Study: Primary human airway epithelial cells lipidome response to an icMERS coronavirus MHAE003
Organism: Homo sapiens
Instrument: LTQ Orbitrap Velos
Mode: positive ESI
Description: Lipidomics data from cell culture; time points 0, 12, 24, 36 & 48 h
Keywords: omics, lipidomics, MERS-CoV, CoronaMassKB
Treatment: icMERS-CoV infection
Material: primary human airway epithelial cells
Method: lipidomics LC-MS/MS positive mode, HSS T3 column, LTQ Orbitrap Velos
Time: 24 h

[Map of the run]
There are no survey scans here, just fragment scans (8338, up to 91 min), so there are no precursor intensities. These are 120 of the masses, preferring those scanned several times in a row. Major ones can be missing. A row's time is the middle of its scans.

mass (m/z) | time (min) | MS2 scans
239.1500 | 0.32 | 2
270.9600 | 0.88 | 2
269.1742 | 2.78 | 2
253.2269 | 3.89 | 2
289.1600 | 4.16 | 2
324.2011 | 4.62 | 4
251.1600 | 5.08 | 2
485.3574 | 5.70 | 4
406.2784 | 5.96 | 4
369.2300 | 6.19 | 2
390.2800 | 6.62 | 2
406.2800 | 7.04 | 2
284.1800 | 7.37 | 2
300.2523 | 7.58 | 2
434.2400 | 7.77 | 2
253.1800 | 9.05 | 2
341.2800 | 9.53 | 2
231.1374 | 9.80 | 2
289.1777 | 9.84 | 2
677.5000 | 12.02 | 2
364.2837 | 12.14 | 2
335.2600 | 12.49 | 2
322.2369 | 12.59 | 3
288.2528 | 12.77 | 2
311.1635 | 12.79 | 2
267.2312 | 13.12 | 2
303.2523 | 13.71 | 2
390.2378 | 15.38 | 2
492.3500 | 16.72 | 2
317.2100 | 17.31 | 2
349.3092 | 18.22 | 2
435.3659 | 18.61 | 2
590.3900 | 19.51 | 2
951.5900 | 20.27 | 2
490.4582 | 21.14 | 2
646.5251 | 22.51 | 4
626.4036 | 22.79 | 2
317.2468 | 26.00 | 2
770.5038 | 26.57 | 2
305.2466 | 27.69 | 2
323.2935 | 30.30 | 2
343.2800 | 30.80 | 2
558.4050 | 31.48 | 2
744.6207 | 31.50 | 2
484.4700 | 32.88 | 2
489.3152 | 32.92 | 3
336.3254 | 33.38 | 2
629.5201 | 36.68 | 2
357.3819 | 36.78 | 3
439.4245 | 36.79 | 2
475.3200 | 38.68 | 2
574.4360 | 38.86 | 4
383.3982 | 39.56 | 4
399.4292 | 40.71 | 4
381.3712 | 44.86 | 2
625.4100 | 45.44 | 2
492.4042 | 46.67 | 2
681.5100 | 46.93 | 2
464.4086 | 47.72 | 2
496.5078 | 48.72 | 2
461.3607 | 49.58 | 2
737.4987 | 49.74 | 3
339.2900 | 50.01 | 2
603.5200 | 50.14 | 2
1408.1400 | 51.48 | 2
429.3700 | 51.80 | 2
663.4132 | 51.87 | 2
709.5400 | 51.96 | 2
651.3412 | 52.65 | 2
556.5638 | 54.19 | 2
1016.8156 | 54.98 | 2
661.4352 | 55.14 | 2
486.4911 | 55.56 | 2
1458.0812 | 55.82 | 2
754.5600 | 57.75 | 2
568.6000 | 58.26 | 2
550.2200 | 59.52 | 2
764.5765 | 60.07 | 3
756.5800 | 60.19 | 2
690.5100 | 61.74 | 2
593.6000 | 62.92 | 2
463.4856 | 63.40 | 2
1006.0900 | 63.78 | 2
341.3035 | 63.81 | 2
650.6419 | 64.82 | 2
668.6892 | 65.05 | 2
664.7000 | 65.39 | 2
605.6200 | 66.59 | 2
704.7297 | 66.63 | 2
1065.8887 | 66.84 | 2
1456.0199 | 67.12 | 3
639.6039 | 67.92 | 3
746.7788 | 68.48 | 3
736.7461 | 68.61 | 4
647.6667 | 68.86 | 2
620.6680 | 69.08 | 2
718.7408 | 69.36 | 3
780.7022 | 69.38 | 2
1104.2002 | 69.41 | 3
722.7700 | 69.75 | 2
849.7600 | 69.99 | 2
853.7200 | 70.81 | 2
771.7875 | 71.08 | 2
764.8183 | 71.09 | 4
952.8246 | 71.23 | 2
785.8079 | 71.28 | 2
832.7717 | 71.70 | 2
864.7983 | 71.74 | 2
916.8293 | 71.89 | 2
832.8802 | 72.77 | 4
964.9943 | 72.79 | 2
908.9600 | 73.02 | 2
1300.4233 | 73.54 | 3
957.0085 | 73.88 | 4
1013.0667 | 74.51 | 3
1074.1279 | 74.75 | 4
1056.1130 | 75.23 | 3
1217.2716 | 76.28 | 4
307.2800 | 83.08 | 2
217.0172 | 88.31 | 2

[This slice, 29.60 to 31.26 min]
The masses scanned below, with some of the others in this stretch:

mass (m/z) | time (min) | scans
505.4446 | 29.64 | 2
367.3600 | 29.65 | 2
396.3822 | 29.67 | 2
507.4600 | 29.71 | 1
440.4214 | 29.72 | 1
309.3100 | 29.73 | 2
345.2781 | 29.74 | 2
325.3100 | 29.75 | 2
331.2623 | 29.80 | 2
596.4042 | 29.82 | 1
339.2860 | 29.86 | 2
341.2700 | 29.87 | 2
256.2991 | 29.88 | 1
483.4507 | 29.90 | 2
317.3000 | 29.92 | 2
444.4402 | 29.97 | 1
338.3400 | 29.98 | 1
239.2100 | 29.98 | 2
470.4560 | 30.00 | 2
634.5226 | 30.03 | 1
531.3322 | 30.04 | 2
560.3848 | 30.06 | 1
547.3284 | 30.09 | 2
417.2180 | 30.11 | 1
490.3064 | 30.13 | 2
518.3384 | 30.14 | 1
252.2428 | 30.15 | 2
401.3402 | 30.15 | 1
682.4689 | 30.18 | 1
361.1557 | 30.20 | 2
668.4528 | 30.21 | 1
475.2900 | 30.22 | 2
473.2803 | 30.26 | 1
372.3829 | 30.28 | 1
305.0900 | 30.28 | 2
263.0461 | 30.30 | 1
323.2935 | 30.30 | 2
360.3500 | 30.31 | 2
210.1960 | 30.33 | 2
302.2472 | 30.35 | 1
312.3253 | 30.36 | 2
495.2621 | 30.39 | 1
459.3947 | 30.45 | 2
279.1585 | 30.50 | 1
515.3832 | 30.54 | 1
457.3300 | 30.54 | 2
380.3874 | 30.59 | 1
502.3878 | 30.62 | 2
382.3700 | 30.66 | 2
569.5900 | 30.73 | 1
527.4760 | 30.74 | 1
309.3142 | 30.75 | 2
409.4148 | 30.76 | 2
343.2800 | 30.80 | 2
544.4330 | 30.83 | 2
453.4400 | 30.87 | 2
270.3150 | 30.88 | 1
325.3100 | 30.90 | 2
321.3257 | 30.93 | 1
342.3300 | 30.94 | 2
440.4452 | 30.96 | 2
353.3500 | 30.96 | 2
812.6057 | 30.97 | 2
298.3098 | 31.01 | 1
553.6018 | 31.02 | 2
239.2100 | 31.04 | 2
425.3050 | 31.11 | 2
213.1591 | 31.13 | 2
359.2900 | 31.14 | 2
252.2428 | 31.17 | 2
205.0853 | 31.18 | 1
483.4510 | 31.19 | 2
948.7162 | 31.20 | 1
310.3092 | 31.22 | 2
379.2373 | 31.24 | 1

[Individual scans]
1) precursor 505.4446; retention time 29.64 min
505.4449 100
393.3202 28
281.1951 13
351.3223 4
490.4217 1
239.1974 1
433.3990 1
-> Formula candidates: C30H57N4O2+, score 0.25. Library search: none.

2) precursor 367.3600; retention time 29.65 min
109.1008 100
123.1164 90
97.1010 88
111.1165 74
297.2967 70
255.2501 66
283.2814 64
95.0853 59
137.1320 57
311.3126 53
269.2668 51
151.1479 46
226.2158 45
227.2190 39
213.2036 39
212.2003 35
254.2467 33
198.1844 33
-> Fragments with one fitting formula: 151.1479 C11H19+, 137.1320 C10H17+, 123.1164 C9H15+, 111.1165 C8H15+, 109.1008 C8H13+, 97.1010 C7H13+, 95.0853 C7H11+. Formula: undetermined. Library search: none.

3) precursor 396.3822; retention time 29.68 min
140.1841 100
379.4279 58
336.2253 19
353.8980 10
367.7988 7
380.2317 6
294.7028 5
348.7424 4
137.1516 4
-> Ion formula C25H50NO2+; adduct and structure open. This scan alone may not settle the call. Some main peaks are unassigned, so the spectrum may be mixed.

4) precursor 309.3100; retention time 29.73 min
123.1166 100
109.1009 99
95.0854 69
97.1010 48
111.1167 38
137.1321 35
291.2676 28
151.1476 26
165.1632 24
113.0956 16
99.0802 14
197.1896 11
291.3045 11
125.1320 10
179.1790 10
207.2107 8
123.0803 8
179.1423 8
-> Fragments with one fitting formula: 109.1009 C8H13+, 97.1010 C7H13+, 95.0854 C7H11+. Formula: undetermined. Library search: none.

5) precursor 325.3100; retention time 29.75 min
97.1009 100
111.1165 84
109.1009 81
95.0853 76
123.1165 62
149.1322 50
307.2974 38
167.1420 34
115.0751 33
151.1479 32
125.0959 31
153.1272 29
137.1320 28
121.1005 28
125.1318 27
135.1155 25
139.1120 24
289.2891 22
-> Likely formula C21H40O2 ([M+H]+, ion C21H41O2+). (p = 0.90).
Peak formulas, by exact mass: 95.0853 C7H11+; 97.1009 C7H13+; 109.1009 C8H13+; 111.1165 C8H15+; 115.0751 C6H11O2+; 121.1005 C9H13+; 123.1165 C9H15+; 125.0959 C8H13O+; 125.1318 C9H17+; 135.1155 C10H15+; 137.1320 C10H17+ loss of C11H24O2; 139.1120 C9H15O+ loss of C12H26O; 149.1322 C11H17+; 151.1479 C11H19+ loss of C10H22O2; 153.1272 C10H17O+ loss of C11H24O; 167.1420 C11H19O+ loss of C10H22O; 289.2891 C21H37+ loss of 2 H2O; 307.2974 C21H39O+ loss of H2O

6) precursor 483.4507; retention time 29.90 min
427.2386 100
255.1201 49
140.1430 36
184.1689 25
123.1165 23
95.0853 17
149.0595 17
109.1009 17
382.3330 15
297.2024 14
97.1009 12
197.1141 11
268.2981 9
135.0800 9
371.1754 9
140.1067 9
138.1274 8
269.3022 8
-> Fragments with one fitting formula: 140.1430 C9H18N+, 138.1274 C9H16N+, 123.1165 C9H15+, 109.1009 C8H13+, 97.1009 C7H13+, 95.0853 C7H11+. Formula: undetermined. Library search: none.

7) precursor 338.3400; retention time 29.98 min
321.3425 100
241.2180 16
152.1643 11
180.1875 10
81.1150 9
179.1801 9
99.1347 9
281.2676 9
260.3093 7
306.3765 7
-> Ion formula probably C22H44NO+. Some main peaks are unassigned, so the spectrum may be mixed.

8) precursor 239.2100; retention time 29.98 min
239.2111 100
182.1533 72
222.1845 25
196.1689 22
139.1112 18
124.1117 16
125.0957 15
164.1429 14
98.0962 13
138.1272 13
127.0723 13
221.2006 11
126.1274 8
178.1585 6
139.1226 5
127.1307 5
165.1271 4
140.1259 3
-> Likely formula C14H26N2O ([M+H]+, ion C14H27N2O+). (p = 0.71).
Peak formulas, by exact mass: 98.0962 C6H12N+ loss of C8H15NO; 124.1117 C8H14N+ loss of C6H13NO; 125.0957 C8H13O+ loss of C6H14N2; 126.1274 C8H16N+ loss of C6H11NO; 138.1272 C9H16N+ loss of C5H11NO; 139.1112 C9H15O+ loss of C5H12N2; 139.1226 C8H15N2+ loss of C6H12O; 164.1429 C11H18N+ loss of C3H9NO; 165.1271 C11H17O+ loss of C3H10N2; 178.1585 C12H20N+ loss of C2H7NO; 182.1533 C11H20NO+ loss of C3H7N; 196.1689 C12H22NO+ loss of C2H5N; 221.2006 C14H25N2+ loss of H2O; 222.1845 C14H24NO+ loss of NH3; 239.2111 C14H27N2O+ (precursor)

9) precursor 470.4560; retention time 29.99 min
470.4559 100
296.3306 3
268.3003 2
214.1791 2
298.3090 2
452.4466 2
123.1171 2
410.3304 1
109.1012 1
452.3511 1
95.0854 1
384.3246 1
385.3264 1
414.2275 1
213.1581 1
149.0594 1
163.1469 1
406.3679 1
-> Ion formula probably C29H60NO3+. (p = 0.84).
Peak formulas, by exact mass: 95.0854 C7H11+; 109.1012 C8H13+; 123.1171 C9H15+; 163.1469 C12H19+; 214.1791 C12H24NO2+; 268.3003 C18H38N+; 296.3306 C20H42N+ loss of C9H18O3; 298.3090 C19H40NO+ loss of C10H20O2; 452.4466 C29H58NO2+ loss of H2O; 470.4559 C29H60NO3+ (precursor)

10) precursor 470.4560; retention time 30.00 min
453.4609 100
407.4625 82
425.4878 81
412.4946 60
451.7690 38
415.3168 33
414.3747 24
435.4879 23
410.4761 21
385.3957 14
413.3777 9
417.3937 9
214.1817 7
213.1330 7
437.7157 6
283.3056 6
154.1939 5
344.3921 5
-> Ion formula probably C29H60NO3+.

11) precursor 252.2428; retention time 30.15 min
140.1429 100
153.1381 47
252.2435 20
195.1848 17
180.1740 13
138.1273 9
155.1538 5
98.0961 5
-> Likely formula C15H29N3 ([M+H]+, ion C15H30N3+). (p = 0.98).
Peak formulas, by exact mass: 98.0961 C6H12N+ loss of C9H18N2; 138.1273 C9H16N+ loss of C6H14N2; 140.1429 C9H18N+ loss of C6H12N2; 153.1381 C9H17N2+ loss of C6H13N; 155.1538 C9H19N2+ loss of C6H11N; 180.1740 C12H22N+ loss of C3H8N2; 195.1848 C12H23N2+ loss of C3H7N; 252.2435 C15H30N3+ (precursor)

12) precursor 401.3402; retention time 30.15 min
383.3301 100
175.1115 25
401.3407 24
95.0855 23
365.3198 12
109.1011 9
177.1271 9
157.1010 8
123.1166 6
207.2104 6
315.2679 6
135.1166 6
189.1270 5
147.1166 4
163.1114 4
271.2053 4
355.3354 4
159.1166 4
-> Ion formula C27H45O2+; adduct and structure open. (p = 1.00). Class: Steroids and steroid derivatives.
Peak formulas, by exact mass: 95.0855 C7H11+; 109.1011 C8H13+; 123.1166 C9H15+; 135.1166 C10H15+; 147.1166 C11H15+; 157.1010 C12H13+; 163.1114 C11H15O+; 175.1115 C12H15O+; 177.1271 C12H17O+; 189.1270 C13H17O+; 207.2104 C15H27+ loss of C12H18O2; 315.2679 C22H35O+ loss of C5H10O; 365.3198 C27H41+ loss of 2 H2O; 383.3301 C27H43O+ loss of H2O; 401.3407 C27H45O2+ (precursor)

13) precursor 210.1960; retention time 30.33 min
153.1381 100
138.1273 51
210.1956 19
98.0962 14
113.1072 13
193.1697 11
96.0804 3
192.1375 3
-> Likely formula C12H23N3 ([M+H]+, ion C12H24N3+). (p = 0.85).
Peak formulas, by exact mass: 98.0962 C6H12N+ loss of C6H12N2; 113.1072 C6H13N2+ loss of C6H11N; 138.1273 C9H16N+ loss of C3H8N2; 153.1381 C9H17N2+ loss of C3H7N; 193.1697 C12H21N2+ loss of NH3; 210.1956 C12H24N3+ (precursor)

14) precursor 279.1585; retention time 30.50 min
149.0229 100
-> Level 2: Dibutyl phthalate | C16H22O4 | [M+H]+ | CCCCOC(=O)c1ccccc1C(=O)OCCCC A positional isomer or stereoisomer could give the same spectrum.
Peak formulas, by exact mass: 149.0229 C8H5O3+ loss of C8H18O

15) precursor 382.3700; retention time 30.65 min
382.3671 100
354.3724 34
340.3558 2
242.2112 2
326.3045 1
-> Ion formula C24H48NO2+; adduct and structure open. (p = 0.99).
Peak formulas, by exact mass: 242.2112 C14H28NO2+ loss of C10H20; 340.3558 C22H46NO+ loss of C2H2O; 354.3724 C23H48NO+ loss of CO; 382.3671 C24H48NO2+ (precursor)

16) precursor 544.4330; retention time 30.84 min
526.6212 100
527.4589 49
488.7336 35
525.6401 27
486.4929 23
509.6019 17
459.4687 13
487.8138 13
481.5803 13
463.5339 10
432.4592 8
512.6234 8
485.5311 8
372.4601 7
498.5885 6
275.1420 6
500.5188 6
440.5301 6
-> Ion formula probably C34H58NO4+. This scan alone may not settle the call.

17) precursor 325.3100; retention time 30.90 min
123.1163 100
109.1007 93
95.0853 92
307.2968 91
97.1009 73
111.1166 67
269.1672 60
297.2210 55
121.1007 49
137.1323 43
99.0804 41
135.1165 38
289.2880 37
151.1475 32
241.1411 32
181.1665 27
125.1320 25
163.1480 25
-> Likely formula C21H40O2 ([M+H]+, ion C21H41O2+). (p = 0.88).
Peak formulas, by exact mass: 95.0853 C7H11+; 97.1009 C7H13+; 99.0804 C6H11O+; 109.1007 C8H13+; 111.1166 C8H15+; 121.1007 C9H13+; 123.1163 C9H15+; 125.1320 C9H17+; 135.1165 C10H15+; 137.1323 C10H17+ loss of C11H24O2; 151.1475 C11H19+ loss of C10H22O2; 163.1480 C12H19+; 289.2880 C21H37+ loss of 2 H2O; 307.2968 C21H39O+ loss of H2O

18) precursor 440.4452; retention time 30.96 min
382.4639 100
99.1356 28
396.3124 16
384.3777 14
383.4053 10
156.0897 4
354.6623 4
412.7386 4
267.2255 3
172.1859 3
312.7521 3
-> Ion formula probably C28H58NO2+. This scan alone may not settle the call. Some main peaks are unassigned, so the spectrum may be mixed.

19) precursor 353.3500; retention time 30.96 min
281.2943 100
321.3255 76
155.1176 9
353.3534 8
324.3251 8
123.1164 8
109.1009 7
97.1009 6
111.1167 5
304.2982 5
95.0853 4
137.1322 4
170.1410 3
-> Losses from the precursor: CH4O to 321.3255. Formula candidates: C22H45N2O+, score 0.85. Top candidate: [M+H]+ of C22H44N2O. If C22H45N2O+: fragment formulas: 324.3251 C21H42NO+, 321.3255 C21H41N2+, 304.2982 C21H38N+, 281.2943 C18H37N2+, 155.1176 C8H15N2O+, 123.1164 C9H15+, 111.1167 C8H15+, 109.1009 C8H13+, 97.1009 C7H13+, 95.0853 C7H11+. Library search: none.

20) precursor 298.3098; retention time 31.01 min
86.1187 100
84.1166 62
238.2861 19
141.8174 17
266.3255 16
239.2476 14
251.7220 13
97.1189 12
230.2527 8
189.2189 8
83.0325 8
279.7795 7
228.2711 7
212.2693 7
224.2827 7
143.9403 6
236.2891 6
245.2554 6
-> Ion formula C19H40NO+; adduct and structure open. Some main peaks are unassigned, so the spectrum may be mixed.

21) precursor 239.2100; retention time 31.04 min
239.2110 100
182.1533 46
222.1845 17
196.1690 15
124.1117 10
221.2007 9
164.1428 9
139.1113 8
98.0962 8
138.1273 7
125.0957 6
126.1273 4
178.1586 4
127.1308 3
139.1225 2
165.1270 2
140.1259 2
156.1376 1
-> Ion formula C14H27N2O+; adduct and structure open. (p = 0.95).
Peak formulas, by exact mass: 98.0962 C6H12N+ loss of C8H15NO; 124.1117 C8H14N+ loss of C6H13NO; 125.0957 C8H13O+ loss of C6H14N2; 126.1273 C8H16N+ loss of C6H11NO; 138.1273 C9H16N+ loss of C5H11NO; 139.1113 C9H15O+ loss of C5H12N2; 139.1225 C8H15N2+ loss of C6H12O; 164.1428 C11H18N+ loss of C3H9NO; 165.1270 C11H17O+ loss of C3H10N2; 178.1586 C12H20N+ loss of C2H7NO; 182.1533 C11H20NO+ loss of C3H7N; 196.1690 C12H22NO+ loss of C2H5N; 221.2007 C14H25N2+ loss of H2O; 222.1845 C14H24NO+ loss of NH3; 239.2110 C14H27N2O+ (precursor)

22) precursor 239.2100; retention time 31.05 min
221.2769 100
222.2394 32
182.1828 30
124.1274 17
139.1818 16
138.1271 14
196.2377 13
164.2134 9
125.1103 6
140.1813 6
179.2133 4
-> Ion formula C14H27N2O+; adduct and structure open. This scan alone may not settle the call. Some main peaks are unassigned, so the spectrum may be mixed.

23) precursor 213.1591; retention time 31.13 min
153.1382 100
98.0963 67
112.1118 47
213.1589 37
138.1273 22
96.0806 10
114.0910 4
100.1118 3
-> Likely formula C11H20N2O2 ([M+H]+, ion C11H21N2O2+). (p = 0.90).
Peak formulas, by exact mass: 96.0806 C6H10N+ loss of C5H11NO2; 98.0963 C6H12N+ loss of C5H9NO2; 112.1118 C7H14N+ loss of C4H7NO2; 114.0910 C6H12NO+ loss of C5H9NO; 138.1273 C9H16N+ loss of C2H5NO2; 153.1382 C9H17N2+ loss of C2H4O2; 213.1589 C11H21N2O2+ (precursor)

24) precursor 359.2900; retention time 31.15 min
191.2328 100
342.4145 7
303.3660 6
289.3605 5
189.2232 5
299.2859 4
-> Ion formula C22H40NaO2+; adduct and structure open. Another ion of the same compound would help confirm this. Some main peaks are unassigned, so the spectrum may be mixed.

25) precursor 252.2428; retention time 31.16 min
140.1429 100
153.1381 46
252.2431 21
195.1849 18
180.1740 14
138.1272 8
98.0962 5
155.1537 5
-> Likely formula C15H29N3 ([M+H]+, ion C15H30N3+). (p = 0.98).
Peak formulas, by exact mass: 98.0962 C6H12N+ loss of C9H18N2; 138.1272 C9H16N+ loss of C6H14N2; 140.1429 C9H18N+ loss of C6H12N2; 153.1381 C9H17N2+ loss of C6H13N; 155.1537 C9H19N2+ loss of C6H11N; 180.1740 C12H22N+ loss of C3H8N2; 195.1849 C12H23N2+ loss of C3H7N; 252.2431 C15H30N3+ (precursor)

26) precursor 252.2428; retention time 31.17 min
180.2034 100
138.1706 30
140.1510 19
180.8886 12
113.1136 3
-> Ion formula C15H30N3+; adduct and structure open. This scan alone may not settle the call. Some main peaks are unassigned, so the spectrum may be mixed.

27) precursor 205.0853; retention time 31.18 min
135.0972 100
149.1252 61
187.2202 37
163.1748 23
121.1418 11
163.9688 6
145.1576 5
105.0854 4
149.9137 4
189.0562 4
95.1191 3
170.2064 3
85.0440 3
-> Ion formula probably C12H13O3+. This scan alone may not settle the call. Some main peaks are unassigned, so the spectrum may be mixed.

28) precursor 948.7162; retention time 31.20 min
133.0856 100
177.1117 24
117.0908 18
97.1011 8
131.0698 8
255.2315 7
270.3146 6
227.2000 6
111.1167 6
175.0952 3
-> [M+NH4]+ of C48H98O16; a weak lead is CCCCCCCCCCCCCCCCCCOCCOCCOCCOCCOCCOCCOCCOCCOCCOCCOCCOCCOCCOCCOCCO or something close to it. (p = 0.61). Class: Organooxygen compounds.
Peak formulas, by exact mass: 97.1011 C7H13+; 111.1167 C8H15+; 117.0908 C6H13O2+; 131.0698 C6H11O3+; 133.0856 C6H13O3+; 177.1117 C8H17O4+; 227.2000 C14H27O2+; 255.2315 C16H31O2+; 270.3146 C18H40N+

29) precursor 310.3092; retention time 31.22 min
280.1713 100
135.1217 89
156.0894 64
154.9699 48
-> Ion formula probably C20H40NO+. Some main peaks are unassigned, so the spectrum may be mixed.

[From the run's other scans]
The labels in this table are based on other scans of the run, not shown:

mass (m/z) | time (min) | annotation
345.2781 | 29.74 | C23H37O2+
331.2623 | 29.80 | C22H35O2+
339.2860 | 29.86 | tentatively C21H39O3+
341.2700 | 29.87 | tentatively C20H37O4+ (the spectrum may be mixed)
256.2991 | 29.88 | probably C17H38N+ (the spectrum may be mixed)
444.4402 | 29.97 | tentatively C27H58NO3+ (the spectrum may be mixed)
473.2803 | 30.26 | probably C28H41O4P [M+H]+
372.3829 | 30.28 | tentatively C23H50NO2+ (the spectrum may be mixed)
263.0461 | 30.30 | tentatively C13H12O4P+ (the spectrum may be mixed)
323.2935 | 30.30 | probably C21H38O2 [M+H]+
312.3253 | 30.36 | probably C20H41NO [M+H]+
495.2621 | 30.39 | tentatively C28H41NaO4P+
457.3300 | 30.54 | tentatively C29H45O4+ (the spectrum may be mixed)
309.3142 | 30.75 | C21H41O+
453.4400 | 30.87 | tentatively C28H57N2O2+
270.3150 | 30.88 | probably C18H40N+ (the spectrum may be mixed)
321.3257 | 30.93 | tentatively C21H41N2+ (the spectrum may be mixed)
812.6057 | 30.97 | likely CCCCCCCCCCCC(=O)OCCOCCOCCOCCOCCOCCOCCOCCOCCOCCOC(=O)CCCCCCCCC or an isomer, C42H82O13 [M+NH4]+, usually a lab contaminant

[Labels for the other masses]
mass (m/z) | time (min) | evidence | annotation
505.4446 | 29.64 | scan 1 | unknown
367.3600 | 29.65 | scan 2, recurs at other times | unknown (perhaps background, or a peak's tail)
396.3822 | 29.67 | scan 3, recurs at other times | probably C25H50NO2+ (the spectrum may be mixed) (perhaps background, or a peak's tail)
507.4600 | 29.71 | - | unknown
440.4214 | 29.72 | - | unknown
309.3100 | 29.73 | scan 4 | unknown
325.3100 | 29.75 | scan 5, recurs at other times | probably C21H40O2 [M+H]+ (perhaps background, or a peak's tail)
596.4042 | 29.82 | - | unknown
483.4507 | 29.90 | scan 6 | unknown
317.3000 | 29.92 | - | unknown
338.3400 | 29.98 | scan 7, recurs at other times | tentatively C22H44NO+ (the spectrum may be mixed) (perhaps background, or a peak's tail)
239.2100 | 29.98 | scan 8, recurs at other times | probably C14H26N2O [M+H]+ (perhaps background, or a peak's tail)
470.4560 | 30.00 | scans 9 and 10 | tentatively C29H60NO3+
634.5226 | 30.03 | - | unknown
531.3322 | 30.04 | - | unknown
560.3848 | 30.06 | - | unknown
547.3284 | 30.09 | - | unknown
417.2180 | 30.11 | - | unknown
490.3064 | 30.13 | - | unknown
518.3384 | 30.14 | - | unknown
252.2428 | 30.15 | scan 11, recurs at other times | probably C15H29N3 [M+H]+ (perhaps background, or a peak's tail)
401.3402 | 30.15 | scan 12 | C27H45O2+
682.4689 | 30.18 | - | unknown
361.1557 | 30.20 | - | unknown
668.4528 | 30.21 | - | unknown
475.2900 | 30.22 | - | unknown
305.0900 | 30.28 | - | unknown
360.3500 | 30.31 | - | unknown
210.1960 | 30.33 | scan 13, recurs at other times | probably C12H23N3 [M+H]+ (perhaps background, or a peak's tail)
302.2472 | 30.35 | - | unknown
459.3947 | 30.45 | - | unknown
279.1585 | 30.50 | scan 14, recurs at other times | putatively Dibutyl phthalate or an isomer, C16H22O4 [M+H]+, usually a lab contaminant (perhaps background, or a peak's tail)
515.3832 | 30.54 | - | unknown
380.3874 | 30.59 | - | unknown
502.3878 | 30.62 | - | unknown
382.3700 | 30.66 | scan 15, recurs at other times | C24H48NO2+ (perhaps background, or a peak's tail)
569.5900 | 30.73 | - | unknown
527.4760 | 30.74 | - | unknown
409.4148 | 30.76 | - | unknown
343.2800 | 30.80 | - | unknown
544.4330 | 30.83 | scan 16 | tentatively C34H58NO4+
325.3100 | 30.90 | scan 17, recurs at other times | probably C21H40O2 [M+H]+ (perhaps background, or a peak's tail)
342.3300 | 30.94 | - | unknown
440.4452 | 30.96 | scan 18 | tentatively C28H58NO2+ (the spectrum may be mixed)
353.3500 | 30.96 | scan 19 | unknown
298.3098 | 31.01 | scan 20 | probably C19H40NO+ (the spectrum may be mixed)
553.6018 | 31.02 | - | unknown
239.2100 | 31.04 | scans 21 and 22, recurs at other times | C14H27N2O+ (perhaps background, or a peak's tail)
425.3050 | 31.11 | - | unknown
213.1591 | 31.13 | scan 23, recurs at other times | probably C11H20N2O2 [M+H]+ (perhaps background, or a peak's tail)
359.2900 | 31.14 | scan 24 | probably C22H40NaO2+ (the spectrum may be mixed)
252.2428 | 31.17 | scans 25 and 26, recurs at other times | probably C15H29N3 [M+H]+ (perhaps background, or a peak's tail)
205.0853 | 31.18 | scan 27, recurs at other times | tentatively C12H13O3+ (the spectrum may be mixed) (perhaps background, or a peak's tail)
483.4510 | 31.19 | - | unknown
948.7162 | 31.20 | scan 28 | tentatively CCCCCCCCCCCCCCCCCCOCCOCCOCCOCCOCCOCCOCCOCCOCCOCCOCCOCCOCCOCCOCCO or an isomer, C48H98O16 [M+NH4]+, usually a lab contaminant
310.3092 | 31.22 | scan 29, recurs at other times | tentatively C20H40NO+ (the spectrum may be mixed) (perhaps background, or a peak's tail)
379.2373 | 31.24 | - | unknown